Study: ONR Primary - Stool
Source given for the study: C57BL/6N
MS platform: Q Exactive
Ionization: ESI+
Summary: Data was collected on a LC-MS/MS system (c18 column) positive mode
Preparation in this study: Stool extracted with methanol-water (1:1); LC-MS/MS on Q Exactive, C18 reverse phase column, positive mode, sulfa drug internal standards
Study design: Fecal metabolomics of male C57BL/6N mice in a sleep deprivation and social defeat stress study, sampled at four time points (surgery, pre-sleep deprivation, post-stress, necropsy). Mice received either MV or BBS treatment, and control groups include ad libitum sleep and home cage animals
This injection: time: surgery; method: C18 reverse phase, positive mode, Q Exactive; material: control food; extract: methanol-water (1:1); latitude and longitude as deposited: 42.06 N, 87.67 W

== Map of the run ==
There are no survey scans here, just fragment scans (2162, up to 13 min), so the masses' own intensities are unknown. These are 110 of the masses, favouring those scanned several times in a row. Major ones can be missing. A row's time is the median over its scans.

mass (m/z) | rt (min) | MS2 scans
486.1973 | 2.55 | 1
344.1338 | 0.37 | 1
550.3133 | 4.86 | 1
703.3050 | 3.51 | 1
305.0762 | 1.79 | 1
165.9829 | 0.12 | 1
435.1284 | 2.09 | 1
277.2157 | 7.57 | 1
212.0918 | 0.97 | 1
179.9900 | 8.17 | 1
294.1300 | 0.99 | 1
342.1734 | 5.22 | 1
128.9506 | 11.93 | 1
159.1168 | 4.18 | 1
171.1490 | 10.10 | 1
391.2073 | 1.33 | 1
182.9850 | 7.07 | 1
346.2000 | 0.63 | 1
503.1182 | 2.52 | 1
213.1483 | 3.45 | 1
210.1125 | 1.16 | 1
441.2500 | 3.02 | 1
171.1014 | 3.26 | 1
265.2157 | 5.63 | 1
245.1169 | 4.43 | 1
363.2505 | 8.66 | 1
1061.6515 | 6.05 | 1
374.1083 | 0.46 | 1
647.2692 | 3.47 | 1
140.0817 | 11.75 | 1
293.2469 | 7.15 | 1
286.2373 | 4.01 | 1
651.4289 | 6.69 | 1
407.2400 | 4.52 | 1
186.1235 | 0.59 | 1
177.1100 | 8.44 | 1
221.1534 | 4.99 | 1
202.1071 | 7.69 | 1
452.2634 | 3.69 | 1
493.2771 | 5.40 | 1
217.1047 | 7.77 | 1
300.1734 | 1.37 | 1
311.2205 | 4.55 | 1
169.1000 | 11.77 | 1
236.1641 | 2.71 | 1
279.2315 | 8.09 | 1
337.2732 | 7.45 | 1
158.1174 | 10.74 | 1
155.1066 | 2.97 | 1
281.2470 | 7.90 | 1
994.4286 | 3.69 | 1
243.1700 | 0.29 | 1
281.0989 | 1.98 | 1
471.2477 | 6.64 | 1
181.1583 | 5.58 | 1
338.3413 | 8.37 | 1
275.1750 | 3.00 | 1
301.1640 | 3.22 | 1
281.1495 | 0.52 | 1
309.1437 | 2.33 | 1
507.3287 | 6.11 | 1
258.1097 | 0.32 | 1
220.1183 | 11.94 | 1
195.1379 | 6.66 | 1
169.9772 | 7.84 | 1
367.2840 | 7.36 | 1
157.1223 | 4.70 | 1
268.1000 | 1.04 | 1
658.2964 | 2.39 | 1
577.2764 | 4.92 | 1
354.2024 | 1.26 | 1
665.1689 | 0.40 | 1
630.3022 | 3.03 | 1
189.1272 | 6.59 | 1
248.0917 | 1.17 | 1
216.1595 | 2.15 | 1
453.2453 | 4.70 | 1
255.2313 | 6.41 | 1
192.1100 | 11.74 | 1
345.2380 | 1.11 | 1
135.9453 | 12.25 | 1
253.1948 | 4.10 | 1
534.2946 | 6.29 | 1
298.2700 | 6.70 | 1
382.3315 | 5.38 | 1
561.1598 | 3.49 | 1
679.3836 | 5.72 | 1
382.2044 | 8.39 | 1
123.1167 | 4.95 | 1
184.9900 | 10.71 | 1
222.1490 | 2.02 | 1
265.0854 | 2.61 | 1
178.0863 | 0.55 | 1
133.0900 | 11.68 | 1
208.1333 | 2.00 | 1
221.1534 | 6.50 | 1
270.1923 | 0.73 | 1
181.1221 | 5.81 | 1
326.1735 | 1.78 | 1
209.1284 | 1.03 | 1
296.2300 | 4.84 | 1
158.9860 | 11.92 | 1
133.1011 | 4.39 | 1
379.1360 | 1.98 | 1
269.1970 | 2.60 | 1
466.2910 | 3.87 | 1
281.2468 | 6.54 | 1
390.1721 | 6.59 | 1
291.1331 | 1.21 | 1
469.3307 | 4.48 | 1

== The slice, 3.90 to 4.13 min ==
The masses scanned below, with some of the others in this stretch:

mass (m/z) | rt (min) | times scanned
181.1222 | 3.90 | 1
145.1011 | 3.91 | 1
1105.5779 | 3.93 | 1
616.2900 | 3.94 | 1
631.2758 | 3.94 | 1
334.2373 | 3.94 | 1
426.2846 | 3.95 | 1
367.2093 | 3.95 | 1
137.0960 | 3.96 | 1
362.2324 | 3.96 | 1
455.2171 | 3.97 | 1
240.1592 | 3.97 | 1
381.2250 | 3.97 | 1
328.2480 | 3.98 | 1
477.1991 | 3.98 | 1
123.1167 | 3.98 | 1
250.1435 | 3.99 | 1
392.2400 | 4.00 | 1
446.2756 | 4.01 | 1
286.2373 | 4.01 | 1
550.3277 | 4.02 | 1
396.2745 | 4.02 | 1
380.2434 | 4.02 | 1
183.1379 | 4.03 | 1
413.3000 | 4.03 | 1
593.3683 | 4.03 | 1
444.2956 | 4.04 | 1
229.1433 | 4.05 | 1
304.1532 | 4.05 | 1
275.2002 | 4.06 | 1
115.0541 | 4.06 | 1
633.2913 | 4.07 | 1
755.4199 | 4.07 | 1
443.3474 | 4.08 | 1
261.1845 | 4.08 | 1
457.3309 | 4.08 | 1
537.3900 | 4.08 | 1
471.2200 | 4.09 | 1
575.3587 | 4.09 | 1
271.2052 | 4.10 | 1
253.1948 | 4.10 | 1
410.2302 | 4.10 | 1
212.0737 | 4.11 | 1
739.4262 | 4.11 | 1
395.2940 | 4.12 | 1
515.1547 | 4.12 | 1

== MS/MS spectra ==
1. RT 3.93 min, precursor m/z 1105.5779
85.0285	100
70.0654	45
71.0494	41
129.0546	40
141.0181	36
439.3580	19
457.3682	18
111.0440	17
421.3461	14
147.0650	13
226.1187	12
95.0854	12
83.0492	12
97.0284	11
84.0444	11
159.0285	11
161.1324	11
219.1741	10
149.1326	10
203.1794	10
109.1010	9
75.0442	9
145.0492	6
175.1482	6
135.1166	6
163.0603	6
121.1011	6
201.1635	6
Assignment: By mass alone: 163.0603 C6H11O5+, 161.1324 C12H17+, 149.1326 C11H17+, 141.0181 C6H5O4+, 135.1166 C10H15+, 129.0546 C6H9O3+, 121.1011 C9H13+, 111.0440 C6H7O2+, 109.1010 C8H13+, 97.0284 C5H5O2+, 95.0854 C7H11+, 85.0285 C4H5O2+, 84.0444 C4H6NO+, 83.0492 C5H7O+, 75.0442 C3H7O2+, 71.0494 C4H7O+, 70.0654 C4H8N+.

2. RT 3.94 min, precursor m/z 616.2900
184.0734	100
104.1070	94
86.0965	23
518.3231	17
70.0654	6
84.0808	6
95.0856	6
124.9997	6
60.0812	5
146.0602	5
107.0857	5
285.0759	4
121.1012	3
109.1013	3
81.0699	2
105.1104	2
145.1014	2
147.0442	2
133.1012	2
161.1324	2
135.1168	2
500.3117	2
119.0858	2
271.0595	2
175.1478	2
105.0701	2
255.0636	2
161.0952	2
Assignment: By mass alone: 104.1070 C5H14NO+, 95.0856 C7H11+, 86.0965 C5H12N+, 84.0808 C5H10N+, 70.0654 C4H8N+, 60.0812 C3H10N+.

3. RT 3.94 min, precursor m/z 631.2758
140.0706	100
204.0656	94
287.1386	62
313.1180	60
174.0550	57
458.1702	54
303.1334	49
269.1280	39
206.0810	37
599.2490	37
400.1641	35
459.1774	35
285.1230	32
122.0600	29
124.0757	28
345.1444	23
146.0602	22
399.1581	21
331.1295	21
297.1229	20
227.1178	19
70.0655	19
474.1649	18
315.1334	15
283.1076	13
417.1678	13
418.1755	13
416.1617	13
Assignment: [M+H]+ of C34H38N4O8; a weak lead is C=CC1=C(C)C(=Cc2[nH]c(C3c4[nH]c(CC5NC(=O)C(C)=C5CCO)c(C)c4C(=O)C3C(=O)OC)c(CCC(=O)O)c2C)NC1=O or something close to it. Class: Tetrapyrroles and derivatives.
Chance of each structure for C34H38N4O8 [M+H]+:
- C=CC1=C(C)C(=Cc2[nH]c(C3c4[nH]c(CC5NC(=O)C(C)=C5CCO)c(C)c4C(=O)C3C(=O)OC)c(CCC(=O)O)c2C)NC1=O: 0.33
- C=CC1=C(C)C(c2[nH]c(C3c4[nH]c(Cc5[nH]c(C=O)c(C)c5CCO)c(C)c4C(=O)C3C(=O)OC)c(CCC(=O)O)c2C)NC1=O: 0.03
- something else: 0.64
Assigned peaks:
- 70.0655 C4H8N+
- 122.0600 C7H8NO+
- 124.0757 C7H10NO+
- 140.0706 C7H10NO2+
- 146.0602 C9H8NO+
- 174.0550 C10H8NO2+
- 204.0656 C11H10NO3+
- 206.0810 C11H12NO3+
- 227.1178 C14H15N2O+
- 269.1280 C16H17N2O2+
- 283.1076 C16H15N2O3+
- 285.1230 C16H17N2O3+
- 287.1386 C16H19N2O3+
- 297.1229 C17H17N2O3+
- 303.1334 C16H19N2O4+
- 313.1180 C17H17N2O4+
- 315.1334 C17H19N2O4+
- 331.1295 C17H19N2O5+
- 345.1444 C18H21N2O5+
- 399.1581 C26H23O4+
- 400.1641 C24H22N3O3+
- 418.1755 C24H24N3O4+
- 458.1702 C26H24N3O5+
- 459.1774 C23H27N2O8+
- 474.1649 C26H24N3O6+
- 599.2490 C33H35N4O7+ (loss of CH4O)

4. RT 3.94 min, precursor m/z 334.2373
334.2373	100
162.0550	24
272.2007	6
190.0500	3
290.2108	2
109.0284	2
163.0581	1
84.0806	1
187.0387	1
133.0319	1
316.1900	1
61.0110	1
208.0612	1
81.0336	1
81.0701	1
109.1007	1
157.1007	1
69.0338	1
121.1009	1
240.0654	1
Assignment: Ion formula C20H32NO3+; adduct and structure open.
Assigned peaks:
- 84.0806 C5H10N+
- 109.0284 C6H5O2+
- 162.0550 C9H8NO2+
- 272.2007 C18H26NO+ (loss of C2H6O2)
- 290.2108 C18H28NO2+ (loss of C2H4O)
- 334.2373 precursor

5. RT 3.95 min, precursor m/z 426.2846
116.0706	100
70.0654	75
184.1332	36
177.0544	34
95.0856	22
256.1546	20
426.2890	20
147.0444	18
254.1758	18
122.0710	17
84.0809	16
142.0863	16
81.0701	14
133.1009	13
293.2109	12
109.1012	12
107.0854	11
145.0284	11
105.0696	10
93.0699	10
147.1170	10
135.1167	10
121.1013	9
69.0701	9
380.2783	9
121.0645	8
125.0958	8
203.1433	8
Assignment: Ion formula C23H40NO6+; adduct and structure open.
Assigned peaks:
- 69.0701 C5H9+
- 70.0654 C4H8N+
- 81.0701 C6H9+
- 84.0809 C5H10N+
- 93.0699 C7H9+
- 95.0856 C7H11+
- 105.0696 C8H9+
- 107.0854 C8H11+
- 109.1012 C8H13+
- 116.0706 C5H10NO2+
- 121.0645 C8H9O+
- 121.1013 C9H13+
- 125.0958 C8H13O+
- 133.1009 C10H13+
- 135.1167 C10H15+
- 142.0863 C7H12NO2+
- 145.0284 C9H5O2+
- 147.0444 C9H7O2+
- 147.1170 C11H15+
- 177.0544 C10H9O3+
- 184.1332 C10H18NO2+
- 203.1433 C14H19O+
- 254.1758 C14H24NO3+
- 256.1546 C13H22NO4+
- 293.2109 C18H29O3+
- 380.2783 C22H38NO4+ (loss of CH2O2)
- 426.2890 precursor

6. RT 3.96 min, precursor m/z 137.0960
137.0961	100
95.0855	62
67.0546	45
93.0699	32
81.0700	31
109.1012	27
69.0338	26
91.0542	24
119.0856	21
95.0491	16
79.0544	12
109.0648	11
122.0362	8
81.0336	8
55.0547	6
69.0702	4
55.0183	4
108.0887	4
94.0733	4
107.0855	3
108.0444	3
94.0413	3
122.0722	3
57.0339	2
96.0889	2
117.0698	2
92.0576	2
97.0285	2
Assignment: Ion formula C9H13O+; adduct and structure open.
Assigned peaks:
- 55.0183 C3H3O+ (loss of C6H10)
- 55.0547 C4H7+ (loss of C5H6O)
- 67.0546 C5H7+ (loss of C4H6O)
- 69.0338 C4H5O+ (loss of C5H8)
- 69.0702 C5H9+ (loss of C4H4O)
- 79.0544 C6H7+ (loss of C3H6O)
- 81.0336 C5H5O+ (loss of C4H8)
- 81.0700 C6H9+ (loss of C3H4O)
- 91.0542 C7H7+ (loss of C2H6O)
- 93.0699 C7H9+ (loss of C2H4O)
- 95.0491 C6H7O+ (loss of C3H6)
- 95.0855 C7H11+ (loss of C2H2O)
- 107.0855 C8H11+ (loss of CH2O)
- 109.0648 C7H9O+ (loss of C2H4)
- 109.1012 C8H13+ (loss of CO)
- 119.0856 C9H11+ (loss of H2O)
- 137.0961 precursor

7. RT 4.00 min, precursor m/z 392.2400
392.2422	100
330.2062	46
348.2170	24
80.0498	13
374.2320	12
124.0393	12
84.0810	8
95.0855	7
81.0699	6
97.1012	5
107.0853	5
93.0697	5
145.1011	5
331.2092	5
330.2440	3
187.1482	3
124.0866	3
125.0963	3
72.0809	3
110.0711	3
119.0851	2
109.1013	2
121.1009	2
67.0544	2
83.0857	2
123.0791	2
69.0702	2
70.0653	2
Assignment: Tentative formulas, best first: C20H35NNaO5+ 0.37. By mass alone: 145.1011 C11H13+, 125.0963 C8H13O+, 124.0866 C6H10N3+, 124.0393 C6H6NO2+, 121.1009 C9H13+, 119.0851 C9H11+, 110.0711 C5H8N3+, 109.1013 C8H13+, 107.0853 C8H11+, 97.1012 C7H13+, 95.0855 C7H11+, 93.0697 C7H9+, 84.0810 C5H10N+, 81.0699 C6H9+, 80.0498 C5H6N+, 72.0809 C4H10N+.

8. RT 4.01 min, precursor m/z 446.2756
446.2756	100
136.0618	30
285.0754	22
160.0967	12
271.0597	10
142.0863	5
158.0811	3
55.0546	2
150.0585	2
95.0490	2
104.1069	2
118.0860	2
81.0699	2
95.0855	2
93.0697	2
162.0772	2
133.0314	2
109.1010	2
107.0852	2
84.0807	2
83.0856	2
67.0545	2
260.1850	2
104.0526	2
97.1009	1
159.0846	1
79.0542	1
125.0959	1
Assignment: By mass alone: 162.0772 C7H8N5+, 160.0967 C7H14NO3+, 158.0811 C7H12NO3+, 142.0863 C7H12NO2+, 136.0618 C5H6N5+, 118.0860 C5H12NO2+, 109.1010 C8H13+, 107.0852 C8H11+, 104.1069 C5H14NO+, 95.0855 C7H11+, 95.0490 C6H7O+, 93.0697 C7H9+, 84.0807 C5H10N+, 83.0856 C6H11+, 81.0699 C6H9+, 67.0545 C5H7+, 55.0546 C4H7+.

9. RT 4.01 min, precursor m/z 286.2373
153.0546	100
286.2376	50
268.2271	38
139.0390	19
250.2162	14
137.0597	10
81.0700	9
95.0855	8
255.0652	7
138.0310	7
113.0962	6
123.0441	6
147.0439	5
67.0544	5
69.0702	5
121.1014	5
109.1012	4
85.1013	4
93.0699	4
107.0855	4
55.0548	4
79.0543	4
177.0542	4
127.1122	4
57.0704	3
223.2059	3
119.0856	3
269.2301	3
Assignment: Ion formula C16H32NO3+; adduct and structure open.

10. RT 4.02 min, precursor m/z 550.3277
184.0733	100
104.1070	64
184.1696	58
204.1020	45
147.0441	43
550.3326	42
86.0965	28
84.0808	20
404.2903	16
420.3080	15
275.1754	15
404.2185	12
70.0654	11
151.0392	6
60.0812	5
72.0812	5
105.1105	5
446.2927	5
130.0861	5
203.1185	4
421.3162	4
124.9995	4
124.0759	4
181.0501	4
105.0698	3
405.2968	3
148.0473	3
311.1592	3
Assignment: By mass alone: 104.1070 C5H14NO+, 86.0965 C5H12N+, 84.0808 C5H10N+, 72.0812 C4H10N+, 70.0654 C4H8N+, 60.0812 C3H10N+.

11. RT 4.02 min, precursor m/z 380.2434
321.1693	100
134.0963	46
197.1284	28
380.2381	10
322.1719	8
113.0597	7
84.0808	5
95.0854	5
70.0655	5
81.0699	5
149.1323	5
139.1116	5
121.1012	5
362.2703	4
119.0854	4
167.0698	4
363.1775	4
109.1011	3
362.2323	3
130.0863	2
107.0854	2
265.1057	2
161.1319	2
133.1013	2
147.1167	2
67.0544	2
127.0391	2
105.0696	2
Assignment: Tentative composition C21H34NO5+.
Assigned peaks:
- 70.0655 C4H8N+
- 81.0699 C6H9+
- 84.0808 C5H10N+
- 95.0854 C7H11+
- 113.0597 C6H9O2+
- 121.1012 C9H13+
- 134.0963 C9H12N+
- 139.1116 C9H15O+
- 149.1323 C11H17+
- 321.1693 C18H25O5+ (loss of C3H9N)

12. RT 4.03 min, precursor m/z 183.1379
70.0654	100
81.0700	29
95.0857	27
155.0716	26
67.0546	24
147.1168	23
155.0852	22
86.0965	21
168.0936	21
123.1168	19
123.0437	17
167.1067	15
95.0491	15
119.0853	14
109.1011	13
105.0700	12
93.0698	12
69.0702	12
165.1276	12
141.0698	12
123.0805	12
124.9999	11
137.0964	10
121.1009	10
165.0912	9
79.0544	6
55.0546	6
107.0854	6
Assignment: Losses from the precursor: H2O to 165.1276, 2 H2O to 147.1168, C2H6O to 137.0964, C2H4O2 to 123.1168. By mass alone: 165.1276 C11H17O+, 137.0964 C9H13O+, 123.1168 C9H15+, 123.0805 C8H11O+, 121.1009 C9H13+, 109.1011 C8H13+, 107.0854 C8H11+, 95.0857 C7H11+, 95.0491 C6H7O+, 93.0698 C7H9+, 81.0700 C6H9+, 79.0544 C6H7+, 69.0702 C5H9+, 67.0546 C5H7+, 55.0546 C4H7+.

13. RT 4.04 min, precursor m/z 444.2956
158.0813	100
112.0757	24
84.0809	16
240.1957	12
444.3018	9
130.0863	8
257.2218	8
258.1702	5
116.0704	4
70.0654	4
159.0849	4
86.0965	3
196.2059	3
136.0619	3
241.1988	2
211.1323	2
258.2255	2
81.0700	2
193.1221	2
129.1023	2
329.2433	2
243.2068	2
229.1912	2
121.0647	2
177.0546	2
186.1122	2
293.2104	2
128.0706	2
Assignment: By mass alone: 158.0813 C7H12NO3+, 130.0863 C6H12NO2+, 112.0757 C6H10NO+, 84.0809 C5H10N+.

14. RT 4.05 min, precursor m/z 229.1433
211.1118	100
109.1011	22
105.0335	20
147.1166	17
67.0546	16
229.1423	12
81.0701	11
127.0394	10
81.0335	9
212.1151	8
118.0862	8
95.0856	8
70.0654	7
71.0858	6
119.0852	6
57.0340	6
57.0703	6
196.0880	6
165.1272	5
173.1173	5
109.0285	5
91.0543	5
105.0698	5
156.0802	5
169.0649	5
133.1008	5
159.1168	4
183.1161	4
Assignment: Ion C12H21O4+, likely [M+H]+ of C12H20O4; structure open.

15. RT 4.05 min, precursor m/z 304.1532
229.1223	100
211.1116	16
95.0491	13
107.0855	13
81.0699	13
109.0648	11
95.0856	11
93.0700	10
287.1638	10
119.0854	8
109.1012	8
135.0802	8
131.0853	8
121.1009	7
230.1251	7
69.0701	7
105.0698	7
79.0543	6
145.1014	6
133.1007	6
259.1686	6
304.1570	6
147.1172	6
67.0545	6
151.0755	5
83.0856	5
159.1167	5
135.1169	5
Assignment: Tentative formulas, best first: C17H22NO4+ 0.52. Top candidate: [M+H]+ of C17H21NO4. Under C17H22NO4+: assigned product ions: 229.1223 C15H17O2+, 211.1116 C15H15O+, 159.1167 C12H15+, 151.0755 C9H11O2+, 147.1172 C11H15+, 145.1014 C11H13+, 135.1169 C10H15+, 135.0802 C9H11O+, 133.1007 C10H13+, 131.0853 C10H11+, 121.1009 C9H13+, 119.0854 C9H11+, 109.1012 C8H13+, 109.0648 C7H9O+, 107.0855 C8H11+, 105.0698 C8H9+, 95.0856 C7H11+, 95.0491 C6H7O+, 93.0700 C7H9+, 83.0856 C6H11+, 81.0699 C6H9+, 79.0543 C6H7+, 69.0701 C5H9+, 67.0545 C5H7+. Losses from the precursor: C2H5NO2 to 229.1223.

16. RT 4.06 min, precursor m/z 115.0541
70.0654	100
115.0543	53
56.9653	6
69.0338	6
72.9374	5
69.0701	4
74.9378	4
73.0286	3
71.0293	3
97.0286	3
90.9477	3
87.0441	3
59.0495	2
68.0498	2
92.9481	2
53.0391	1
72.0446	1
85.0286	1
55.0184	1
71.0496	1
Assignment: No annotation.

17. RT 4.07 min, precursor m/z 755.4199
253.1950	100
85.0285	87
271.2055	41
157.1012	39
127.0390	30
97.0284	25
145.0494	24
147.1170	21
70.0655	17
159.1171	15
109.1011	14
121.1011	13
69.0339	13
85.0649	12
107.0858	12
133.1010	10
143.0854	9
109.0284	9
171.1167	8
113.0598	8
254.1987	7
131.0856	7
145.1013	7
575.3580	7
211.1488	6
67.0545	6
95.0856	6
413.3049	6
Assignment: By mass alone: 171.1167 C13H15+, 159.1171 C12H15+, 157.1012 C12H13+, 147.1170 C11H15+, 145.1013 C11H13+, 143.0854 C11H11+, 133.1010 C10H13+, 131.0856 C10H11+, 127.0390 C6H7O3+, 121.1011 C9H13+, 113.0598 C6H9O2+, 109.1011 C8H13+, 109.0284 C6H5O2+, 107.0858 C8H11+, 97.0284 C5H5O2+, 95.0856 C7H11+, 85.0649 C5H9O+, 85.0285 C4H5O2+, 70.0655 C4H8N+, 69.0339 C4H5O+, 67.0545 C5H7+.

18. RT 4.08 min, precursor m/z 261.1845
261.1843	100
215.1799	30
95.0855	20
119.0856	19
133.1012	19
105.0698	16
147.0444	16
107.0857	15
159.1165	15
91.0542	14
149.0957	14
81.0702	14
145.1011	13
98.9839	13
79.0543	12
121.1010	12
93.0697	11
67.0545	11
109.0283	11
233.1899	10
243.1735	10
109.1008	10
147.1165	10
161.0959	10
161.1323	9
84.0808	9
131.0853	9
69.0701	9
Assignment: Losses from the precursor: H2O to 243.1735, CO to 233.1899, CH2O2 to 215.1799. By mass alone: 161.1323 C12H17+, 159.1165 C12H15+, 147.1165 C11H15+, 145.1011 C11H13+, 133.1012 C10H13+, 131.0853 C10H11+, 121.1010 C9H13+, 119.0856 C9H11+, 109.1008 C8H13+, 109.0283 C6H5O2+, 107.0857 C8H11+, 105.0698 C8H9+, 95.0855 C7H11+, 93.0697 C7H9+, 91.0542 C7H7+, 84.0808 C5H10N+, 81.0702 C6H9+, 79.0543 C6H7+, 69.0701 C5H9+, 67.0545 C5H7+.

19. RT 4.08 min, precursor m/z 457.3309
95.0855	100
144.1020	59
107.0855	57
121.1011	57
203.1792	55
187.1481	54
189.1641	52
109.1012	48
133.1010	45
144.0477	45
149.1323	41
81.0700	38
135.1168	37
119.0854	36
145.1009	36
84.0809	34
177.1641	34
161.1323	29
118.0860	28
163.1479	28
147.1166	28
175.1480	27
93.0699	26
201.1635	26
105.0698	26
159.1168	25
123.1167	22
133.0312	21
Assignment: By mass alone: 163.1479 C12H19+, 161.1323 C12H17+, 159.1168 C12H15+, 149.1323 C11H17+, 147.1166 C11H15+, 145.1009 C11H13+, 144.1020 C7H14NO2+, 135.1168 C10H15+, 133.1010 C10H13+, 123.1167 C9H15+, 121.1011 C9H13+, 119.0854 C9H11+, 118.0860 C5H12NO2+, 109.1012 C8H13+, 107.0855 C8H11+, 105.0698 C8H9+, 95.0855 C7H11+, 93.0699 C7H9+, 84.0809 C5H10N+, 81.0700 C6H9+.

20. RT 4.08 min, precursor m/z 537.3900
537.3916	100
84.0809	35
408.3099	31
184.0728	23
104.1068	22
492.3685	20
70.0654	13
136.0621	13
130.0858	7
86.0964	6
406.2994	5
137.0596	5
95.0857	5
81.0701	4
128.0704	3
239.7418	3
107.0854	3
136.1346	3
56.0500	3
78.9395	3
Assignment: Losses from the precursor: CH3NO to 492.3685. By mass alone: 128.0704 C6H10NO2+, 107.0854 C8H11+, 104.1068 C5H14NO+, 95.0857 C7H11+, 86.0964 C5H12N+, 84.0809 C5H10N+, 81.0701 C6H9+, 70.0654 C4H8N+, 56.0500 C3H6N+.

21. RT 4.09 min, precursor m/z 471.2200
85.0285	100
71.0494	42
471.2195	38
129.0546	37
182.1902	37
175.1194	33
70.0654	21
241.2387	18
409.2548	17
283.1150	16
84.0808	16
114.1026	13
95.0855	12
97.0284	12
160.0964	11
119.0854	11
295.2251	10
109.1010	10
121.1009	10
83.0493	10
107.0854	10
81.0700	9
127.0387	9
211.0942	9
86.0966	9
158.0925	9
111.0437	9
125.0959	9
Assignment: By mass alone: 158.0925 C6H12N3O2+, 129.0546 C6H9O3+, 127.0387 C6H7O3+, 125.0959 C8H13O+, 121.1009 C9H13+, 119.0854 C9H11+, 114.1026 C5H12N3+, 109.1010 C8H13+, 107.0854 C8H11+, 97.0284 C5H5O2+, 95.0855 C7H11+, 86.0966 C5H12N+, 85.0285 C4H5O2+, 84.0808 C5H10N+, 83.0493 C5H7O+, 81.0700 C6H9+, 71.0494 C4H7O+, 70.0654 C4H8N+.

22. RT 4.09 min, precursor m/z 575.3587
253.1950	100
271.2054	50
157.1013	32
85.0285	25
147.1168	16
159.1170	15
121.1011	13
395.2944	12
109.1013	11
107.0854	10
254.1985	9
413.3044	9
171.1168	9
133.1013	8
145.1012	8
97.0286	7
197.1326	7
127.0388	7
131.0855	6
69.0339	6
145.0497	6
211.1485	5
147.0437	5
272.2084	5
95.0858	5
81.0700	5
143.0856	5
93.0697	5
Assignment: [M+H]+ of C33H50O8; a weak lead is C=C1CCC2(OC1)OC1CC3C4CC=C5CC(OC6OC(CO)C(O)C(O)C6O)CCC5(C)C4CCC3(C)C1C2C or something close to it.
Chance of each structure for C33H50O8 [M+H]+:
- C=C1CCC2(OC1)OC1CC3C4CC=C5CC(OC6OC(CO)C(O)C(O)C6O)CCC5(C)C4CCC3(C)C1C2C: 0.19
- something else: 0.81
Assigned peaks:
- 69.0339 C4H5O+
- 81.0700 C6H9+
- 85.0285 C4H5O2+
- 93.0697 C7H9+
- 95.0858 C7H11+
- 97.0286 C5H5O2+
- 107.0854 C8H11+
- 109.1013 C8H13+
- 121.1011 C9H13+
- 127.0388 C6H7O3+
- 131.0855 C10H11+
- 133.1013 C10H13+
- 143.0856 C11H11+
- 145.0497 C6H9O4+
- 145.1012 C11H13+
- 147.0437 C9H7O2+
- 147.1168 C11H15+
- 157.1013 C12H13+
- 159.1170 C12H15+
- 171.1168 C13H15+
- 197.1326 C15H17+
- 211.1485 C16H19+
- 253.1950 C19H25+
- 271.2054 C19H27O+
- 395.2944 C27H39O2+
- 413.3044 C27H41O3+

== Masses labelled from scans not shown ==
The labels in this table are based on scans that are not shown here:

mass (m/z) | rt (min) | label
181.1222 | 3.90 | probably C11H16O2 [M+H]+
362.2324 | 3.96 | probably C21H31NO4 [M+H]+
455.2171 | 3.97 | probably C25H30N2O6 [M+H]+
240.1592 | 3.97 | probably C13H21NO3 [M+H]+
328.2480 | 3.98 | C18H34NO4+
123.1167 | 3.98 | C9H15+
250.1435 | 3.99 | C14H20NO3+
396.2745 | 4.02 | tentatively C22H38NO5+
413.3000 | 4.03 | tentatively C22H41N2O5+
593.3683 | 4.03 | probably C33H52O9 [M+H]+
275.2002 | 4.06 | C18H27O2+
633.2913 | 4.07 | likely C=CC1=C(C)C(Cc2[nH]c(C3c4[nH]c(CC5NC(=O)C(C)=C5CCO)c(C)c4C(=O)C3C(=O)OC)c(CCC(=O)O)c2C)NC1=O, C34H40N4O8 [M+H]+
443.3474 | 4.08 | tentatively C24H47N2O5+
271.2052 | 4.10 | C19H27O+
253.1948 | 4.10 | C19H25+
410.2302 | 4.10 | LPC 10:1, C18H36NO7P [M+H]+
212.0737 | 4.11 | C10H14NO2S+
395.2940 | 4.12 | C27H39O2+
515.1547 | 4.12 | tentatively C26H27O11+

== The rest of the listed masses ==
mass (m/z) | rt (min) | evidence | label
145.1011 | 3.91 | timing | probably [M+H-2H2O]+ of the molecule that gives 181.1222 (C11H16O2)
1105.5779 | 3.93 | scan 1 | not assigned
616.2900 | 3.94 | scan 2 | not assigned
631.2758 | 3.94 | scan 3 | tentatively C=CC1=C(C)C(=Cc2[nH]c(C3c4[nH]c(CC5NC(=O)C(C)=C5CCO)c(C)c4C(=O)C3C(=O)OC)c(CCC(=O)O)c2C)NC1=O or an isomer, C34H38N4O8 [M+H]+
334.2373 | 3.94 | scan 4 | C20H32NO3+
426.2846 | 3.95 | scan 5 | C23H40NO6+
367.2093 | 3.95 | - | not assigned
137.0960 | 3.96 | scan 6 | C9H13O+
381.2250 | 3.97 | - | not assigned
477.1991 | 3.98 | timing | probably [M+Na]+ of the molecule that gives 455.2171 (C25H30N2O6)
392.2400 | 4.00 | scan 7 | not assigned
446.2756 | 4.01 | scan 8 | not assigned
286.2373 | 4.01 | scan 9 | probably C16H32NO3+
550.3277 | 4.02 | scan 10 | not assigned
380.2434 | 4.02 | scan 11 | tentatively C21H34NO5+
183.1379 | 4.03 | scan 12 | not assigned
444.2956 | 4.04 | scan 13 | not assigned
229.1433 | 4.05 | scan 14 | probably C12H20O4 [M+H]+
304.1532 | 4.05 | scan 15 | not assigned
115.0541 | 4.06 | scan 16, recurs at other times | not assigned (perhaps background, or a peak's tail)
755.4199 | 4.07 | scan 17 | not assigned
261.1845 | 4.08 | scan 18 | not assigned
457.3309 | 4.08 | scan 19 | not assigned
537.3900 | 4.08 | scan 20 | not assigned
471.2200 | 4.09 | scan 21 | not assigned
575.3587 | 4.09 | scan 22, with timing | tentatively C=C1CCC2(OC1)OC1CC3C4CC=C5CC(OC6OC(CO)C(O)C(O)C6O)CCC5(C)C4CCC3(C)C1C2C or an isomer, C33H50O8 [M+H]+, though it may just be [M+H-H2O]+ of the molecule that gives 593.3683 (C33H52O9)
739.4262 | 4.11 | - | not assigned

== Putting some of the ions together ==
- At 3.90 min, 2 masses probably come from one molecule, C11H16O2: 181.1222 [M+H]+ and 145.1011 [M+H-2H2O]+.
- At 3.97 min, 2 masses probably come from one molecule, C25H30N2O6: 455.2171 [M+H]+ and 477.1991 [M+Na]+.